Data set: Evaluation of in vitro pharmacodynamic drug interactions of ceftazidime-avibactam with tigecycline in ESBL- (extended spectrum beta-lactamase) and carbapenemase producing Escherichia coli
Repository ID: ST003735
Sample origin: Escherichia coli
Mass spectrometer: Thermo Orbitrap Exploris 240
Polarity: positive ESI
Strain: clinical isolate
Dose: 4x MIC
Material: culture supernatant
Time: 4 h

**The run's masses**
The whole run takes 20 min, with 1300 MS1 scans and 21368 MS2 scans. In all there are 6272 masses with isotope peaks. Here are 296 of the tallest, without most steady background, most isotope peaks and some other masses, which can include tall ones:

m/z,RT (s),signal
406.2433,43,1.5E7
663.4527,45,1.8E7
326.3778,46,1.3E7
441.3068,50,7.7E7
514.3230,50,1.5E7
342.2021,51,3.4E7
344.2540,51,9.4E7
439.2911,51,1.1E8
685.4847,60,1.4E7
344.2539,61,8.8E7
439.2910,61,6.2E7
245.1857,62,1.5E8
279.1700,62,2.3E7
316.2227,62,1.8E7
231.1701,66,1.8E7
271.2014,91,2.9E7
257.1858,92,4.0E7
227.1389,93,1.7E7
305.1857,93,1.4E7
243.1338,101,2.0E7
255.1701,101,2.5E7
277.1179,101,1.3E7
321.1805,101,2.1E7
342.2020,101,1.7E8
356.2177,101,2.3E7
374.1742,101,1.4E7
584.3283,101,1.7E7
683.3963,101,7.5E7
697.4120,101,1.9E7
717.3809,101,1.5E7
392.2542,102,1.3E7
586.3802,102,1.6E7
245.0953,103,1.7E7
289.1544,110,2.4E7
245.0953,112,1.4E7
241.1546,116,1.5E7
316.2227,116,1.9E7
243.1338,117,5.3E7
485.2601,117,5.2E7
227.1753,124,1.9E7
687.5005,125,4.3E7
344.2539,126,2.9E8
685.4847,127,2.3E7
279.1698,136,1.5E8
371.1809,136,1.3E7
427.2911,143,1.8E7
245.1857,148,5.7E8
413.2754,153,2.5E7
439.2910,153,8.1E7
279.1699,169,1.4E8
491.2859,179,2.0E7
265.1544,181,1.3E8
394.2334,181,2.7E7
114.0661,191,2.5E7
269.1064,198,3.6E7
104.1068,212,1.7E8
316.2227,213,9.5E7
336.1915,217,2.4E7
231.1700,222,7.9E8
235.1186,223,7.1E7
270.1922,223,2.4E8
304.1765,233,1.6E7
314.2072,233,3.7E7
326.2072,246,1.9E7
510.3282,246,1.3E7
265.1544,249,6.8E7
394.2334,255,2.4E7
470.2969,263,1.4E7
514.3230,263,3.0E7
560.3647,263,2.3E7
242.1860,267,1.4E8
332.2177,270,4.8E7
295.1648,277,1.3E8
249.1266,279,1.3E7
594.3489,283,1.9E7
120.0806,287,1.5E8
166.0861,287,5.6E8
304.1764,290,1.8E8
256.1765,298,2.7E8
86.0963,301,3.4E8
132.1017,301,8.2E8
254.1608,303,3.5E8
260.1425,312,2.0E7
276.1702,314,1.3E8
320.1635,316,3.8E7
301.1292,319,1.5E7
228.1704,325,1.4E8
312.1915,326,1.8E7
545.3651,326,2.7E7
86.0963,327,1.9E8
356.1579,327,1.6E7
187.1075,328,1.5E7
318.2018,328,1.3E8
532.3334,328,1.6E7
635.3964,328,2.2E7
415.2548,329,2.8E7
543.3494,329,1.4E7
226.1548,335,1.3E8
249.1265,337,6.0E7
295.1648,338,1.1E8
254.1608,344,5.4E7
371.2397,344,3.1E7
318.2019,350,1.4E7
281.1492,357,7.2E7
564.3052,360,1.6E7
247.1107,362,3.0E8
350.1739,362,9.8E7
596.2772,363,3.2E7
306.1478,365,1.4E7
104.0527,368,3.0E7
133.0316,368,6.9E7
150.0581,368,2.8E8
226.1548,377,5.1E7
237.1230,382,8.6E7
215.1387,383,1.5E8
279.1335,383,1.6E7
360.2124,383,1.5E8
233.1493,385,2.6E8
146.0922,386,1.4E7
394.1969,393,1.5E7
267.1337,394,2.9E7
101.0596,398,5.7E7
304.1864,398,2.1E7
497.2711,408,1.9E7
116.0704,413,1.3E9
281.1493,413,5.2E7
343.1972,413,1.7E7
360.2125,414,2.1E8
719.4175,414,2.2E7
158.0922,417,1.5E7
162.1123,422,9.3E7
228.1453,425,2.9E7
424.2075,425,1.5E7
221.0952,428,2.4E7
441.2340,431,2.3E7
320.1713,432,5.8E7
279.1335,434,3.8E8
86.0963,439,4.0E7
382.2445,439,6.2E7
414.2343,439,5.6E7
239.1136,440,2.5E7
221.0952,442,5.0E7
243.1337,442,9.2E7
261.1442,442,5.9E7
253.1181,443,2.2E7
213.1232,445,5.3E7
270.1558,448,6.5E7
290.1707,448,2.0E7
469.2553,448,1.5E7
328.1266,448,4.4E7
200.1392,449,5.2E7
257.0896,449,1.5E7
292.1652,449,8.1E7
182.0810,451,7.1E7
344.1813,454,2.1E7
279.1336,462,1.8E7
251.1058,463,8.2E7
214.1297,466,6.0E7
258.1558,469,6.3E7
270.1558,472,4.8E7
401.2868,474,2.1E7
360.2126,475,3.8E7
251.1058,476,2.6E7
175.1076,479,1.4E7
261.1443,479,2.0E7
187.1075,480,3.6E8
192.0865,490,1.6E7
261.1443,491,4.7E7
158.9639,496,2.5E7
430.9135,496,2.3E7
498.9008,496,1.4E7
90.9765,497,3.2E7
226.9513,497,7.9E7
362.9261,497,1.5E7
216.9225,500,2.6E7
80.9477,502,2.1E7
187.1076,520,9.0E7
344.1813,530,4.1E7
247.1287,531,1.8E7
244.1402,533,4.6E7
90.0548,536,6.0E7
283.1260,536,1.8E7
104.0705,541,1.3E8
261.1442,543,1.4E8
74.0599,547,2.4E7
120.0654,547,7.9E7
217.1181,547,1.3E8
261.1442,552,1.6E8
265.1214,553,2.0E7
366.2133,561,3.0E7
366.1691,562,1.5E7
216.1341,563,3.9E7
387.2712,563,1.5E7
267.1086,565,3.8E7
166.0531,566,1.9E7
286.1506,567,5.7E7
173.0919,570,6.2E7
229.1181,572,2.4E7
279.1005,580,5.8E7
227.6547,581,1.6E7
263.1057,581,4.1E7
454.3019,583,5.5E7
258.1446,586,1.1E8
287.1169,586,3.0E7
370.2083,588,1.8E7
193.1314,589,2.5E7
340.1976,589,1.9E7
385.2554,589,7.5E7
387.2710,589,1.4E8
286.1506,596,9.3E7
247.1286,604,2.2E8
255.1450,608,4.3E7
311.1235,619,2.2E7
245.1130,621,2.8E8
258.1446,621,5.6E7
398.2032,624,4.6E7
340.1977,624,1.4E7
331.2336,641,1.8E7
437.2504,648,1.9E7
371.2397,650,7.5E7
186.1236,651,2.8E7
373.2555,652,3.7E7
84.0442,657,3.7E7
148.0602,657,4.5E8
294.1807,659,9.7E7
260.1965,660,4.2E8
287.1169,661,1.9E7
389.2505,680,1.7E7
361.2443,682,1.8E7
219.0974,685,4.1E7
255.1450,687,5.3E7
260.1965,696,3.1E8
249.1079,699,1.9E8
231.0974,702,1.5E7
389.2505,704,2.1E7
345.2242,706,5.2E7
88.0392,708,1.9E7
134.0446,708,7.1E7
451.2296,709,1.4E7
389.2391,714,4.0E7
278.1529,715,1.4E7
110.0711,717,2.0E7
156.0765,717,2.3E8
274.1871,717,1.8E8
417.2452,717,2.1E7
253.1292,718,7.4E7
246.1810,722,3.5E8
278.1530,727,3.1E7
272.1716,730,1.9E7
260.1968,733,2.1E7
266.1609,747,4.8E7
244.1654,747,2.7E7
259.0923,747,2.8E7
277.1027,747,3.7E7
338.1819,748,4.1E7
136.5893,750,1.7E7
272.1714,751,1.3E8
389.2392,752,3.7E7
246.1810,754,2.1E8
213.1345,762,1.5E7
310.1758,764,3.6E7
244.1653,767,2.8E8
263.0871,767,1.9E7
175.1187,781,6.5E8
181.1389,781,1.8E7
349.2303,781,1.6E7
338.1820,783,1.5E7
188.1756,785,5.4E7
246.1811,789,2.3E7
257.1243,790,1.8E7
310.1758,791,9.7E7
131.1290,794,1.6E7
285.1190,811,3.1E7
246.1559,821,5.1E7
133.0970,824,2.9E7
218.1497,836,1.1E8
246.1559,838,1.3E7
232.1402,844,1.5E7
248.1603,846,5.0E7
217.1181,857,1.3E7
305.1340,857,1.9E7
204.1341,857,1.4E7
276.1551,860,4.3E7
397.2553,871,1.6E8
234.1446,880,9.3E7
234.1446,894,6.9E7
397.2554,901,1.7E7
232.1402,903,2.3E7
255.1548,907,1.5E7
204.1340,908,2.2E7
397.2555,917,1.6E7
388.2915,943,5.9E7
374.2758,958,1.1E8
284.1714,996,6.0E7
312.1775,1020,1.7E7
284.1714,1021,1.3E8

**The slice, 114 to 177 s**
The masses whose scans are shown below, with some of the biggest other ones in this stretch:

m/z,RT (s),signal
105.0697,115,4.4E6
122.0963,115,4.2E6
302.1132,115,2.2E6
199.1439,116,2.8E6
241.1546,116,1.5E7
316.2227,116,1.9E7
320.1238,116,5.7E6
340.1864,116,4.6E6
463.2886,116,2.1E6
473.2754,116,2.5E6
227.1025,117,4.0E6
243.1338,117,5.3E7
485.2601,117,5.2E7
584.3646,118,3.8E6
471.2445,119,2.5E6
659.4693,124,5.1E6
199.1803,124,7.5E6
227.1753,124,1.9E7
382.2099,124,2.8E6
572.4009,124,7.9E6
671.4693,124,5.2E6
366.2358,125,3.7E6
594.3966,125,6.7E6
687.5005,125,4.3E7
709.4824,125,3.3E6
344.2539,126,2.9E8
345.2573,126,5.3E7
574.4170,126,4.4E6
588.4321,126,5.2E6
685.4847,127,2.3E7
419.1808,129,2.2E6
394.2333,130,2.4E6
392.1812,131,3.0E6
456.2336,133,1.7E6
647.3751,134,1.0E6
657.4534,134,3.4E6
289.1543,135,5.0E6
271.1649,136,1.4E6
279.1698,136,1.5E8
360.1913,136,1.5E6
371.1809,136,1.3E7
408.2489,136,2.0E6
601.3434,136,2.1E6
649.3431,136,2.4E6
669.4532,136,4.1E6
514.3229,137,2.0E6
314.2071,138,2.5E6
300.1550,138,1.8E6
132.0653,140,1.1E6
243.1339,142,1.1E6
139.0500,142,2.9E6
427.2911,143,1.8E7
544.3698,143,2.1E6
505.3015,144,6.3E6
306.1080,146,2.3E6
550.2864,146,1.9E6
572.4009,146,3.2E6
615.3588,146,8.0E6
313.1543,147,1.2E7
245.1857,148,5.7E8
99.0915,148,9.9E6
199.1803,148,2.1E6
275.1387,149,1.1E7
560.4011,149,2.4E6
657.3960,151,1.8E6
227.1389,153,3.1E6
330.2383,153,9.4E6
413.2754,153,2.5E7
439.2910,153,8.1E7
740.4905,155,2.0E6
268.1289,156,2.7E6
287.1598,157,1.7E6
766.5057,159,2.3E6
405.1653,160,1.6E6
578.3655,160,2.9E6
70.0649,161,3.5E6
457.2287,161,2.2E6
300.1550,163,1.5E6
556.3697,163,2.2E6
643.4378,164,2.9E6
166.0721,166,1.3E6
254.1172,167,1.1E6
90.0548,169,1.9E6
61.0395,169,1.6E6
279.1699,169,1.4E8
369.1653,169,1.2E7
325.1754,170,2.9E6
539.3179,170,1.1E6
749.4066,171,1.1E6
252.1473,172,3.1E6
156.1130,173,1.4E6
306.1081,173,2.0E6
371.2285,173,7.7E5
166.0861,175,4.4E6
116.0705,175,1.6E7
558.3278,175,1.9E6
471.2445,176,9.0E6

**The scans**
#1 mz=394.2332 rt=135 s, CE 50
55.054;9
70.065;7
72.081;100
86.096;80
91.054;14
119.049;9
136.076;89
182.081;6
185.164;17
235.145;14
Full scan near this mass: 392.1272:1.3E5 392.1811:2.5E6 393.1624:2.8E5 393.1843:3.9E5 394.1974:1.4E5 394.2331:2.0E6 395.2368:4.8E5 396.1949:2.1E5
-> [M+H]+ of C20H31N3O5; a weak lead is Tyr-Val-Leu, CC(C)CC(NC(=O)C(NC(=O)C(N)Cc1ccc(O)cc1)C(C)C)C(=O)O or something close to it.
Assigned peaks: 55.054 = C4H7+ | 70.065 = C4H8N+ | 72.081 = C4H10N+ | 86.096 = C5H12N+ | 91.054 = C7H7+ | 119.049 = C8H7O+ | 136.076 = C8H10NO+ | 182.081 = C9H12NO3+ | 185.164 = C10H21N2O+ | 235.145 = C13H19N2O2+
Ranked candidates for C20H31N3O5 [M+H]+: Tyr-Val-Leu, CC(C)CC(NC(=O)C(NC(=O)C(N)Cc1ccc(O)cc1)C(C)C)C(=O)O 0.25 | Tyr-Val-Ile, CCC(C)C(NC(=O)C(NC(=O)C(N)Cc1ccc(O)cc1)C(C)C)C(=O)O 0.07 | other 0.68

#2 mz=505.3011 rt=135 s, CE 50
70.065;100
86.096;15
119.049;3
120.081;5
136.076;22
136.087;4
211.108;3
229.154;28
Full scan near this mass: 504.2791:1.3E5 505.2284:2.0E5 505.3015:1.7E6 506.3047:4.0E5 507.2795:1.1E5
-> [M+H]+ of C26H40N4O6; a weak lead is CCC(C)C(NC(=O)C1CCCN1C(=O)C(NC(=O)C(N)Cc1ccc(O)cc1)C(C)CC)C(=O)O or something close to it.
Assigned peaks: 70.065 = C4H8N+ | 86.096 = C5H12N+ | 120.081 = C8H10N+ | 136.076 = C8H10NO+ | 229.154 = C11H21N2O3+

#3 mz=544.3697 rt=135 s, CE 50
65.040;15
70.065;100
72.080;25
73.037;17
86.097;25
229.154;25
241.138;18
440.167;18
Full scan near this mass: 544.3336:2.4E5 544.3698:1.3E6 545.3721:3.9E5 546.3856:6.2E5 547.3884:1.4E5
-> Fragments with one fitting formula: 86.097 C5H12N+, 72.080 C4H10N+, 70.065 C4H8N+. Often a marker: 86.097 (leucine or isoleucine immonium), 70.065 (proline immonium); isomers are possible.

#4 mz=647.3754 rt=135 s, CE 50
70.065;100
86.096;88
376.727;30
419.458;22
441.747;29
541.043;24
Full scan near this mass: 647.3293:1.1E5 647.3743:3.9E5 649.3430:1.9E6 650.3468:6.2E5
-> Fragments with one fitting formula: 86.096 C5H12N+, 70.065 C4H8N+. Often a marker: 86.096 (leucine or isoleucine immonium), 70.065 (proline immonium); isomers are possible.

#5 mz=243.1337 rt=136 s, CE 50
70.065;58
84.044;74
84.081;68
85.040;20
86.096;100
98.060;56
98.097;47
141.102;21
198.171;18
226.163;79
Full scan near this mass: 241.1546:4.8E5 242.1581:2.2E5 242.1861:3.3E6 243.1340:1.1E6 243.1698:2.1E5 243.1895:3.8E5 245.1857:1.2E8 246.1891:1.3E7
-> C11H19N2O4+; most likely C11H18N2O4 as [M+H]+. No structure assigned.
Assigned peaks: 70.065 = C4H8N+ | 84.044 = C4H6NO+ | 84.081 = C5H10N+ | 85.040 = C3H5N2O+ | 86.096 = C5H12N+ | 98.060 = C5H8NO+ | 98.097 = C6H12N+ | 141.102 = C7H13N2O+

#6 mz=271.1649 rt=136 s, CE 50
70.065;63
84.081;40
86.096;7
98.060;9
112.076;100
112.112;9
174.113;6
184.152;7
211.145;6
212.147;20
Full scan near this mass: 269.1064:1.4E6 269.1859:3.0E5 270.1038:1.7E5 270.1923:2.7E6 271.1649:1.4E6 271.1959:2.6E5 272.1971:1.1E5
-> C13H23N2O4+; most likely C13H22N2O4 as [M+H]+. No structure assigned.
Assigned peaks: 70.065 = C4H8N+ | 84.081 = C5H10N+ | 86.096 = C5H12N+ | 98.060 = C5H8NO+ | 112.076 = C6H10NO+ | 112.112 = C7H14N+ | 174.113 = C8H16NO3+ (loss of C5H7NO) | 211.145 = C11H19N2O2+ (loss of C2H4O2)

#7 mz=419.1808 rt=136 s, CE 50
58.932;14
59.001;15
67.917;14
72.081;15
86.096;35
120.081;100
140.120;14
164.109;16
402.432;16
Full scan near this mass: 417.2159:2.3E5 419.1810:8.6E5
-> Best ion formula, uncertain: C21H27N2O7+. This scan alone may not settle the call.
Assigned peaks: 72.081 = C4H10N+ | 86.096 = C5H12N+ | 120.081 = C8H10N+

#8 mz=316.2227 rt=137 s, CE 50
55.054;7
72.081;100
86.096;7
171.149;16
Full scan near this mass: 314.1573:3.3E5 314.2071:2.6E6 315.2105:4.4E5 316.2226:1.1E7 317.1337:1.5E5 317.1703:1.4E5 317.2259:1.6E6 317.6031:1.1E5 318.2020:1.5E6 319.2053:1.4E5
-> [M+H]+ of C15H29N3O4; probably CC(C)C(N)C(=O)NC(C(=O)NC(C(=O)O)C(C)C)C(C)C or a near isomer.
Assigned peaks: 55.054 = C4H7+ | 72.081 = C4H10N+ | 86.096 = C5H12N+ | 171.149 = C9H19N2O+

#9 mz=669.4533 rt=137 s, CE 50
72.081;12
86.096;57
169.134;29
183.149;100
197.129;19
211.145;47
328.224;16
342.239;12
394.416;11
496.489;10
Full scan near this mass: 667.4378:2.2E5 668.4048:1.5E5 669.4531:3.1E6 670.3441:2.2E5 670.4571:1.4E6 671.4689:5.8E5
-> C33H61N6O8+; most likely C33H60N6O8 as [M+H]+. No structure assigned.
Assigned peaks: 72.081 = C4H10N+ | 86.096 = C5H12N+ | 169.134 = C9H17N2O+ | 183.149 = C10H19N2O+ | 197.129 = C10H17N2O2+ | 342.239 = C17H32N3O4+ | 394.416 = C25H52N3+

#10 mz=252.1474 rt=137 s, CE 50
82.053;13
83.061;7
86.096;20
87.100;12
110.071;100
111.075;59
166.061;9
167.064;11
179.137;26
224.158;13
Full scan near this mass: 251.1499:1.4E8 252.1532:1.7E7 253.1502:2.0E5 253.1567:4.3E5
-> Fragments with one fitting formula: 110.071 C5H8N3+, 86.096 C5H12N+. Often a marker: 110.071 (histidine immonium), 86.096 (leucine or isoleucine immonium); isomers are possible. The spectrum may be mixed.

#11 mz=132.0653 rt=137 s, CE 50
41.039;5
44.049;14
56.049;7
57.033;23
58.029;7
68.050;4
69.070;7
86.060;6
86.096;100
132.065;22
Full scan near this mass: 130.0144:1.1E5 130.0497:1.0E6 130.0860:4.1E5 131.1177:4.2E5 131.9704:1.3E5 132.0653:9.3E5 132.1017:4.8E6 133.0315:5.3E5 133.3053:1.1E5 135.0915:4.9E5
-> Ion formula C5H10NO3+; adduct and structure open. Much of the strong signal is not assigned to this ion. The spectrum may be mixed.

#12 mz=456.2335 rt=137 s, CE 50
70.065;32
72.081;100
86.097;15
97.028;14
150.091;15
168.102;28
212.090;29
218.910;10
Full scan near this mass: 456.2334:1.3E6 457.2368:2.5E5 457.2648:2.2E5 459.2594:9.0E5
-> Fragments with one fitting formula: 168.102 C9H14NO2+, 150.091 C9H12NO+, 97.028 C5H5O2+, 72.081 C4H10N+, 70.065 C4H8N+. Often a marker: 70.065 (proline immonium); isomers are possible.

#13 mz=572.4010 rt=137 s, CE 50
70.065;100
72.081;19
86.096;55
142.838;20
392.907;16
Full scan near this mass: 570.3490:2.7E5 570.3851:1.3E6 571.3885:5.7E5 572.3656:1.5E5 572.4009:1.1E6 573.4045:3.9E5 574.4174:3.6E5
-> Best ion formula, uncertain: C28H54N5O7+. This scan alone may not settle the call.
Assigned peaks: 70.065 = C4H8N+ | 72.081 = C4H10N+ | 86.096 = C5H12N+

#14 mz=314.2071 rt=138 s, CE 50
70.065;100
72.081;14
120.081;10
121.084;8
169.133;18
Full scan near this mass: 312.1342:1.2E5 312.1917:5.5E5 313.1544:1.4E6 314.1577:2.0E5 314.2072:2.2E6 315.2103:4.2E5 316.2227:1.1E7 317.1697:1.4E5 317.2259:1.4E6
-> [M+H]+ of C15H27N3O4; a weak lead is Pro-Val-Val, CC(C)C(NC(=O)C(NC(=O)C1CCCN1)C(C)C)C(=O)O or something close to it.
Assigned peaks: 70.065 = C4H8N+ | 72.081 = C4H10N+ | 120.081 = C8H10N+ | 169.133 = C9H17N2O+

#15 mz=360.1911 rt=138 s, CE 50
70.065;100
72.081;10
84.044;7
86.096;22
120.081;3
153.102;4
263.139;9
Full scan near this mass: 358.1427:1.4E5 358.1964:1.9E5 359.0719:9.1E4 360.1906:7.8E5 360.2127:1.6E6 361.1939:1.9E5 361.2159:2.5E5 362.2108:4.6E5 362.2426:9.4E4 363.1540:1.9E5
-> [M+H]+ of C19H25N3O4; probably Pro-Pro-Phe, O=C(O)C(Cc1ccccc1)NC(=O)C1CCCN1C(=O)C1CCCN1 or a near isomer. Likely class: Polypeptides. The spectrum may be mixed.
Assigned peaks: 70.065 = C4H8N+ | 72.081 = C4H10N+ | 84.044 = C4H6NO+ | 86.096 = C5H12N+ | 153.102 = C8H13N2O+ | 263.139 = C14H19N2O3+ (loss of C5H7NO)

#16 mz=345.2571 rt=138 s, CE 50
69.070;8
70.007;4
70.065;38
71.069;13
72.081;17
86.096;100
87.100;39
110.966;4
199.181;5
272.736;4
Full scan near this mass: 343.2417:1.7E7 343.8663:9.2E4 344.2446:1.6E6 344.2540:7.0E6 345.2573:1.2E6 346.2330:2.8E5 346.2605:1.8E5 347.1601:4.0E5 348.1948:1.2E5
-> [M+H]+ of C17H33N3O4; a weak lead is Leu-Ile-Val, CCC(C)C(NC(=O)C(N)CC(C)C)C(=O)NC(C(=O)O)C(C)C or something close to it. What was isolated is the M+1 isotope of that ion.

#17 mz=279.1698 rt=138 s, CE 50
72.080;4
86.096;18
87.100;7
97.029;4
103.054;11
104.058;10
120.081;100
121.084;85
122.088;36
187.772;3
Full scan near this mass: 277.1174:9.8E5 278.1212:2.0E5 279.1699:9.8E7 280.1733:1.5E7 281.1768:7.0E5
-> [M+H]+ of C15H22N2O3; a weak lead is 2-[[(2S)-2-amino-3-phenylpropanoyl]amino]hexanoic acid, CCCCC(NC(=O)C(N)Cc1ccccc1)C(=O)O or something close to it. Likely class: Carboxylic acids and derivatives. This scan alone may not settle the call.
Assigned peaks: 72.080 = C4H10N+ | 86.096 = C5H12N+ | 97.029 = C5H5O2+ | 103.054 = C8H7+ | 120.081 = C8H10N+

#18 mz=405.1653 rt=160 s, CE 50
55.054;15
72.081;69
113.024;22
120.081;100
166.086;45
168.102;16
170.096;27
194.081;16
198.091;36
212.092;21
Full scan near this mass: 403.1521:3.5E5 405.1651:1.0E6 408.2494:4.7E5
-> Best ion formula, uncertain: C20H25N2O7+.
Assigned peaks: 55.054 = C4H7+ | 72.081 = C4H10N+ | 113.024 = C5H5O3+ | 120.081 = C8H10N+ | 166.086 = C9H12NO2+ | 168.102 = C9H14NO2+ | 170.096 = C12H12N+ | 194.081 = C10H12NO3+ | 198.091 = C13H12NO+ | 212.092 = C10H14NO4+

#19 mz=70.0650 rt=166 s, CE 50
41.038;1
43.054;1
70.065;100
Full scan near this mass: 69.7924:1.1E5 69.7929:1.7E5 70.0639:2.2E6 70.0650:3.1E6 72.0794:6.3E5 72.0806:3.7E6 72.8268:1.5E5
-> Ion formula C4H8N+; adduct and structure open. Possibly formed in the source.
Assigned peaks: 41.038 = C3H5+ (loss of CH3N) | 43.054 = C3H7+ (loss of HCN) | 70.065 = C4H8N+ precursor

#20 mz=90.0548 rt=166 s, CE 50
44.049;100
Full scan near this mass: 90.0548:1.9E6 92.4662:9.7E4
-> C3H8NO2+; most likely C3H7NO2 as [M+H]+. No structure assigned. This scan alone may not settle the call.
Assigned peaks: 44.049 = C2H6N+ (loss of CH2O2)
Ranked candidates for C3H7NO2 [M+H]+: Alanine, CC(N)C(=O)O 0.31 | Sarcosine, CNCC(=O)O 0.03 | beta-Alanine, NCCC(=O)O 0.03 | other 0.63

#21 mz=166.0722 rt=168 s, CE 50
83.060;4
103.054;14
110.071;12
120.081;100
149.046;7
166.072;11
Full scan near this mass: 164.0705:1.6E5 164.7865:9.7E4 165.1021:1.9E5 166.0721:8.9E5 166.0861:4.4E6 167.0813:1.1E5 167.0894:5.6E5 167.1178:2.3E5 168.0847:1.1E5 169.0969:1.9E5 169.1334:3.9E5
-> Best ion formula, uncertain: C6H8N5O+. Much of the strong signal is not assigned to this ion. The spectrum may be mixed.

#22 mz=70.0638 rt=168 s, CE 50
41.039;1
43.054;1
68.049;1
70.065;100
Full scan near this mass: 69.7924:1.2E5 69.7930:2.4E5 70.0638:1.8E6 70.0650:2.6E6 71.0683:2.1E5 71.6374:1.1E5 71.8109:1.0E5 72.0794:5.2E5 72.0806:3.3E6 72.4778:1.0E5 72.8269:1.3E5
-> Best ion formula, uncertain: C4H8N+.
Assigned peaks: 41.039 = C3H5+ (loss of CH3N) | 43.054 = C3H7+ (loss of HCN) | 70.065 = C4H8N+ precursor

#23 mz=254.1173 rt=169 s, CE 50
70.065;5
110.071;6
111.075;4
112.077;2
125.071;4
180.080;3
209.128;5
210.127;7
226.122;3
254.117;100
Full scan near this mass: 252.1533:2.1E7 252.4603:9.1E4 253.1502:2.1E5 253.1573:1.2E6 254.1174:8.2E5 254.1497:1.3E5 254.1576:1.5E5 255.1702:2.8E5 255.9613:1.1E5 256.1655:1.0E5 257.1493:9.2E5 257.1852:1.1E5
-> Precursor loses CO to 226.122, CO2 to 210.127. Fragments with one fitting formula: 110.071 C5H8N3+, 70.065 C4H8N+. Often a marker: 110.071 (histidine immonium), 70.065 (proline immonium); isomers are possible.

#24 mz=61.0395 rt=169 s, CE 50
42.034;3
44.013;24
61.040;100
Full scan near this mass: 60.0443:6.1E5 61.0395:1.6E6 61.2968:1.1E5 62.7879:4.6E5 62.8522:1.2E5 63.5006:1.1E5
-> Likely Urea, NC(N)=O (CH4N2O, [M+H]+). This scan alone may not settle the call.
Assigned peaks: 44.013 = CH2NO+ (loss of NH3) | 61.040 = CH5N2O+ precursor
Ranked candidates for CH4N2O [M+H]+: Urea, NC(N)=O 0.75 | other 0.25

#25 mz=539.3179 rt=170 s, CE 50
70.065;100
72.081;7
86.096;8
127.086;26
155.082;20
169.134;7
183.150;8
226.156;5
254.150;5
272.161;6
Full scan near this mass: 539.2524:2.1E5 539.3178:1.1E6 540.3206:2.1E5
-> [M+H]+ of C25H42N6O7; a weak lead is CCC(C)C(NC(=O)C1CCCN1C(=O)CN)C(=O)NCC(=O)N1CCCC1C(=O)NC(C(=O)O)C(C)C or something close to it. Likely class: Polypeptides.
Assigned peaks: 70.065 = C4H8N+ | 72.081 = C4H10N+ | 86.096 = C5H12N+ | 127.086 = C6H11N2O+ | 155.082 = C7H11N2O2+ | 169.134 = C9H17N2O+ | 183.150 = C10H19N2O+ | 254.150 = C12H20N3O3+ | 272.161 = C12H22N3O4+
Ranked candidates for C25H42N6O7 [M+H]+: CCC(C)C(NC(=O)C1CCCN1C(=O)CN)C(=O)NCC(=O)N1CCCC1C(=O)NC(C(=O)O)C(C)C 0.17 | CC(C)CC(NC(=O)C1CCCN1C(=O)CN)C(=O)NCC(=O)N1CCCC1C(=O)NC(C(=O)O)C(C)C (in silico) 0.05 | other 0.78

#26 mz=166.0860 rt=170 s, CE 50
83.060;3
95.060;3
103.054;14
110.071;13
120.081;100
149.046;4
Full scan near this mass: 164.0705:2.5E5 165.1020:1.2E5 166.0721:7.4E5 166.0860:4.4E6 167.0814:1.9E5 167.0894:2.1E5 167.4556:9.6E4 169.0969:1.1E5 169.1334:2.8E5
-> Ion formula C9H12NO2+; adduct and structure open. Likely class: Carboxylic acids and derivatives. Possibly formed in the source.
Assigned peaks: 103.054 = C8H7+ (loss of CH5NO2) | 120.081 = C8H10N+ (loss of CH2O2)

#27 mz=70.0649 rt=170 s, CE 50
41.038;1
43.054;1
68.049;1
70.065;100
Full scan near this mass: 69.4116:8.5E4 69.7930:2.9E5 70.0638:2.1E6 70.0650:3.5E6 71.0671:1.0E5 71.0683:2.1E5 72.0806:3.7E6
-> Ion formula C4H8N+; adduct and structure open. Possibly formed in the source.
Assigned peaks: 41.038 = C3H5+ (loss of CH3N) | 43.054 = C3H7+ (loss of HCN) | 70.065 = C4H8N+ precursor

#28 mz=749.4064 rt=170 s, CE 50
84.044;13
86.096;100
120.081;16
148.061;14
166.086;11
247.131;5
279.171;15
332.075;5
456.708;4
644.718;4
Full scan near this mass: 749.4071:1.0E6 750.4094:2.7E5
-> C36H57N6O11+; most likely C36H56N6O11 as [M+H]+. No structure assigned.
Assigned peaks: 84.044 = C4H6NO+ | 86.096 = C5H12N+ | 120.081 = C8H10N+ | 148.061 = C5H10NO4+ | 166.086 = C9H12NO2+

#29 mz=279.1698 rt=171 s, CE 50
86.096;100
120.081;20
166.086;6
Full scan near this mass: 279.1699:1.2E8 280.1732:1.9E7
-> [M+H]+ of C15H22N2O3; a weak lead is H-Leu-Phe-OH, CC(C)CC(N)C(=O)NC(Cc1ccccc1)C(=O)O or something close to it. Likely class: Carboxylic acids and derivatives.
Assigned peaks: 86.096 = C5H12N+ | 120.081 = C8H10N+ | 166.086 = C9H12NO2+

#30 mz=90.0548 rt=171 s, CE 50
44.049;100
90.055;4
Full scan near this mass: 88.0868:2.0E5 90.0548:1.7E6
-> C3H8NO2+; most likely C3H7NO2 as [M+H]+. No structure assigned. Likely class: Carboxylic acids and derivatives. This scan alone may not settle the call.
Assigned peaks: 44.049 = C2H6N+ (loss of CH2O2) | 90.055 = C3H8NO2+ precursor
Ranked candidates for C3H7NO2 [M+H]+: Alanine, CC(N)C(=O)O 0.46 | Sarcosine, CNCC(=O)O 0.12 | other 0.42

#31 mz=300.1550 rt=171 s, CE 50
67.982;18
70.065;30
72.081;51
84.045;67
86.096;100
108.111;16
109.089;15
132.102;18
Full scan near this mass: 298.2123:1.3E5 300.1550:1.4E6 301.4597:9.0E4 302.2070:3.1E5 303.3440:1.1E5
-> Best ion formula, uncertain: C13H22N3O5+.
Assigned peaks: 70.065 = C4H8N+ | 72.081 = C4H10N+ | 84.045 = C4H6NO+ | 86.096 = C5H12N+ | 132.102 = C6H14NO2+

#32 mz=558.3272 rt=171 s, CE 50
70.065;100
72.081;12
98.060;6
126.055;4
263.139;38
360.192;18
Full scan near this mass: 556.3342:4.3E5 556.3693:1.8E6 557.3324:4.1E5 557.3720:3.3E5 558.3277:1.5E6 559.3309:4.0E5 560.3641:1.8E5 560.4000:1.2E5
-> [M+H]+ of C29H43N5O6; probably CC(C)C(N)C(=O)NC(C(=O)N1CCCC1C(=O)N1CCCC1C(=O)NC(Cc1ccccc1)C(=O)O)C(C)C or a near isomer.
Assigned peaks: 70.065 = C4H8N+ | 72.081 = C4H10N+ | 98.060 = C5H8NO+ | 263.139 = C14H19N2O3+ | 360.192 = C19H26N3O4+

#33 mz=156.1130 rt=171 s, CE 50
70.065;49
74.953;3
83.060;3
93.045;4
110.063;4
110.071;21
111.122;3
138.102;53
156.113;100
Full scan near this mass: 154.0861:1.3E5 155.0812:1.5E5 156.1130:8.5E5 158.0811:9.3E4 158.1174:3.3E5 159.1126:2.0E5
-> C7H14N3O+; most likely C7H13N3O as [M+H]+. No structure assigned.
Assigned peaks: 70.065 = C4H8N+ (loss of C3H6N2O) | 83.060 = C4H7N2+ (loss of C3H7NO) | 93.045 = C5H5N2+ | 110.071 = C5H8N3+ (loss of C2H6O) | 138.102 = C7H12N3+ (loss of H2O) | 156.113 = C7H14N3O+ precursor

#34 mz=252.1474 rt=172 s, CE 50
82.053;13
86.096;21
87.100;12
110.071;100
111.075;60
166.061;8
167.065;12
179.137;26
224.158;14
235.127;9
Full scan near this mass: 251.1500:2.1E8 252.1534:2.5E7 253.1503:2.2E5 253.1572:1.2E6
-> Fragments with one fitting formula: 110.071 C5H8N3+, 86.096 C5H12N+. Often a marker: 110.071 (histidine immonium), 86.096 (leucine or isoleucine immonium); isomers are possible. The spectrum may be mixed.

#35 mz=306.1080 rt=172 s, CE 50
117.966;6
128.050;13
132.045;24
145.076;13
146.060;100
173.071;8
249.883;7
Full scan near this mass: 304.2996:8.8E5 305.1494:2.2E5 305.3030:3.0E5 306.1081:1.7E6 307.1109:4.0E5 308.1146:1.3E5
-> C14H16N3O5+; most likely C14H15N3O5 as [M+H]+. No structure assigned.
Assigned peaks: 128.050 = C9H6N+ | 132.045 = C8H6NO+ | 145.076 = C9H9N2+ | 146.060 = C9H8NO+ | 173.071 = C10H9N2O+
Ranked candidates for C14H15N3O5 [M+H]+: NC(=O)CC(NC(=O)CC1C(=O)Nc2ccccc21)C(=O)O (in silico) 0.08 | O=C(O)CNC(=O)CNC(=O)CC1C(=O)Nc2ccccc21 (in silico) 0.07 | other 0.85

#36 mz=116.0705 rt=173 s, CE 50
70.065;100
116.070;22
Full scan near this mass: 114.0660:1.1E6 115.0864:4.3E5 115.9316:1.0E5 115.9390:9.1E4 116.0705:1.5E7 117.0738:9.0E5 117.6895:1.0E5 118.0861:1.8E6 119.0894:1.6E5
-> [M+H]+ of C5H9NO2: Proline, O=C(O)C1CCCN1. Likely class: Carboxylic acids and derivatives. This scan alone may not settle the call.
Assigned peaks: 70.065 = C4H8N+ pyrrolinium (proline/pyrrolidine immonium) | 116.070 = C5H10NO2+ precursor
Ranked candidates for C5H9NO2 [M+H]+: Proline, O=C(O)C1CCCN1 0.90 | other 0.10

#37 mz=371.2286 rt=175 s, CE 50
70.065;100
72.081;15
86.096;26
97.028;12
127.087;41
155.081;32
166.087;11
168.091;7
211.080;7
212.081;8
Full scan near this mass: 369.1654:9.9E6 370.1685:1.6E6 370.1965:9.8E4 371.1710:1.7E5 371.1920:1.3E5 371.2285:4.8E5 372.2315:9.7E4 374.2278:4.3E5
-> C17H31N4O5+; most likely C17H30N4O5 as [M+H]+. No structure assigned. Likely class: Polypeptides.
Assigned peaks: 70.065 = C4H8N+ | 72.081 = C4H10N+ | 86.096 = C5H12N+ | 97.028 = C5H5O2+ | 127.087 = C6H11N2O+ | 155.081 = C7H11N2O2+ | 166.087 = C9H12NO2+
Ranked candidates for C17H30N4O5 [M+H]+: CC(C)C(NC(=O)C(NC(=O)C1CCCN1C(=O)CN)C(C)C)C(=O)O (in silico) 0.22 | other 0.78

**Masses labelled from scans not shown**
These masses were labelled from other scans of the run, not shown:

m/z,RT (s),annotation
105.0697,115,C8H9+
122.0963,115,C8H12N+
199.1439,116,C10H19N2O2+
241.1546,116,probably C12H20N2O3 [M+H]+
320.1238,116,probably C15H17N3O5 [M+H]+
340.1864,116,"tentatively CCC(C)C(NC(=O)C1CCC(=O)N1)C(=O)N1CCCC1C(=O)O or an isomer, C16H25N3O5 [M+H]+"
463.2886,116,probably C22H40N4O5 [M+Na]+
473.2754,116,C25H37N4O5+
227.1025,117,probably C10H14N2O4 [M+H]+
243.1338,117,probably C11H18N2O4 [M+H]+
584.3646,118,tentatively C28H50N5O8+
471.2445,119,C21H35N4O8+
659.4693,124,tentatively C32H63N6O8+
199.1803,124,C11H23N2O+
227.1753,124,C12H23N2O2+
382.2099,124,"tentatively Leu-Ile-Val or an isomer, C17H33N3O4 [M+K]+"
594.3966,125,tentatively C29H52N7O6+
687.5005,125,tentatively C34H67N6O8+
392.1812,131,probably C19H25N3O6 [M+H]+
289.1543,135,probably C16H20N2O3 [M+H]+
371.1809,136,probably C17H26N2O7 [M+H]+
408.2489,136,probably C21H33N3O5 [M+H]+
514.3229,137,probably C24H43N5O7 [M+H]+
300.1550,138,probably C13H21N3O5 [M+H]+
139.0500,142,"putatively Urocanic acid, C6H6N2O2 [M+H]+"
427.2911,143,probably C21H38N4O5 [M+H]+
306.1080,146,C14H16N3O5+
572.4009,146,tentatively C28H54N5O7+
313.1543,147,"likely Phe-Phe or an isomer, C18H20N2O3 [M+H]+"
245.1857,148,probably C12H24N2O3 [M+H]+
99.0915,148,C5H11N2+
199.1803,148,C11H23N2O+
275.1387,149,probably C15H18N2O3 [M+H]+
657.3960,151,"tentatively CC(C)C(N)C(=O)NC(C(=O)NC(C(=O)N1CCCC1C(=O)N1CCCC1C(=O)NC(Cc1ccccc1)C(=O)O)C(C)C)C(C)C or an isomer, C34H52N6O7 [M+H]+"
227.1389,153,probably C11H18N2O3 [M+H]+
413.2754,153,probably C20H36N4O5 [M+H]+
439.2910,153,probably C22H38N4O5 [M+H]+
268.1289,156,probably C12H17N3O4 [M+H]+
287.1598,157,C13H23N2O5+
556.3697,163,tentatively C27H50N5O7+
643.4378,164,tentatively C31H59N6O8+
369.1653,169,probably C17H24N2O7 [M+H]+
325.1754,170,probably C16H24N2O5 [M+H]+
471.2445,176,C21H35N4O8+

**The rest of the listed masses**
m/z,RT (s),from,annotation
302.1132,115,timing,probably [M+H-H2O]+ of the molecule that gives 320.1238 (C15H17N3O5)
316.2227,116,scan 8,"likely CC(C)C(N)C(=O)NC(C(=O)NC(C(=O)O)C(C)C)C(C)C or an isomer, C15H29N3O4 [M+H]+"
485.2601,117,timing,probably [2M+H]+ of the molecule that gives 243.1338 (C11H18N2O4)
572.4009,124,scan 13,tentatively C28H54N5O7+
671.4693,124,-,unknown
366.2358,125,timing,probably [M+Na]+ of the molecule that gives 382.2099 (tentatively Leu-Ile-Val or an isomer)
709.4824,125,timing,probably [2M+Na]+ of the molecule that gives 382.2099 (tentatively Leu-Ile-Val or an isomer)
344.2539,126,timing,probably [M+H]+ of the molecule that gives 382.2099 (tentatively Leu-Ile-Val or an isomer)
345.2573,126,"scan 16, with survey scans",probably an isotope peak of 344.2539
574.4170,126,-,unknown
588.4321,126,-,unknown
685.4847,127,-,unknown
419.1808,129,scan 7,tentatively C21H27N2O7+
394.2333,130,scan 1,"tentatively Tyr-Val-Leu or an isomer, C20H31N3O5 [M+H]+"
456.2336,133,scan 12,unknown
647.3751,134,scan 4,unknown
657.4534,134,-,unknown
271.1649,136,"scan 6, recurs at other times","probably C13H22N2O4 [M+H]+ (perhaps background, or a peak's tail)"
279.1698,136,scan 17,"tentatively 2-[[(2S)-2-amino-3-phenylpropanoyl]amino]hexanoic acid or an isomer, C15H22N2O3 [M+H]+"
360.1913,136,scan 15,"likely Pro-Pro-Phe or an isomer, C19H25N3O4 [M+H]+ (the spectrum may be mixed)"
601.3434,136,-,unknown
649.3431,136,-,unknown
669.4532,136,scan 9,probably C33H60N6O8 [M+H]+
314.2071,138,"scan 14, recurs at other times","tentatively Pro-Val-Val or an isomer, C15H27N3O4 [M+H]+ (perhaps background, or a peak's tail)"
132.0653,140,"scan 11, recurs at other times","probably C5H10NO3+ (the spectrum may be mixed) (perhaps background, or a peak's tail)"
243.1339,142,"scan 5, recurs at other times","probably C11H18N2O4 [M+H]+ (perhaps background, or a peak's tail)"
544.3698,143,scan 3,unknown
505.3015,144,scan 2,"tentatively CCC(C)C(NC(=O)C1CCCN1C(=O)C(NC(=O)C(N)Cc1ccc(O)cc1)C(C)CC)C(=O)O or an isomer, C26H40N4O6 [M+H]+"
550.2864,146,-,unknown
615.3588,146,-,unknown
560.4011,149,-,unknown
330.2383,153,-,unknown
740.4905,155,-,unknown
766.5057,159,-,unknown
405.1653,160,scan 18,tentatively C20H25N2O7+
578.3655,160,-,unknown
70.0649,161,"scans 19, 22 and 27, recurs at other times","C4H8N+ (perhaps background, or a peak's tail)"
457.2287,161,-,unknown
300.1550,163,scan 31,tentatively C13H22N3O5+
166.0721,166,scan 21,tentatively C6H8N5O+ (the spectrum may be mixed)
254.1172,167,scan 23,unknown
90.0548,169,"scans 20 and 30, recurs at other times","probably C3H7NO2 [M+H]+ (perhaps background, or a peak's tail)"
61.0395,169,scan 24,"likely Urea, CH4N2O [M+H]+"
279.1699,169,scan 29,"tentatively H-Leu-Phe-OH or an isomer, C15H22N2O3 [M+H]+"
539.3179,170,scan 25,"tentatively CCC(C)C(NC(=O)C1CCCN1C(=O)CN)C(=O)NCC(=O)N1CCCC1C(=O)NC(C(=O)O)C(C)C or an isomer, C25H42N6O7 [M+H]+"
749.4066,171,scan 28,probably C36H56N6O11 [M+H]+
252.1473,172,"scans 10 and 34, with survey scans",probably an isotope peak of 251.1499
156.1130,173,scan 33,probably C7H13N3O [M+H]+
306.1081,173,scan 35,probably C14H15N3O5 [M+H]+
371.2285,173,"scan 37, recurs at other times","probably C17H30N4O5 [M+H]+ (perhaps background, or a peak's tail)"
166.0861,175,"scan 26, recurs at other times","C9H12NO2+ (perhaps background, or a peak's tail)"
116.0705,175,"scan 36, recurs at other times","likely Proline, C5H9NO2 [M+H]+ (perhaps background, or a peak's tail)"
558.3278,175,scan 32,"likely CC(C)C(N)C(=O)NC(C(=O)N1CCCC1C(=O)N1CCCC1C(=O)NC(Cc1ccccc1)C(=O)O)C(C)C or an isomer, C29H43N5O6 [M+H]+"

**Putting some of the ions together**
- At 116 s, 2 masses probably come from one molecule, C15H17N3O5: 320.1238 [M+H]+ and 302.1132 [M+H-H2O]+.
- At 117 s, 2 masses probably come from one molecule, C11H18N2O4: 243.1338 [M+H]+ and 485.2601 [2M+H]+.
- At 124 s, 4 masses probably come from one molecule, tentatively Leu-Ile-Val or an isomer (C17H33N3O4): 382.2099 [M+K]+, 344.2539 [M+H]+, 366.2358 [M+Na]+ and 709.4824 [2M+Na]+.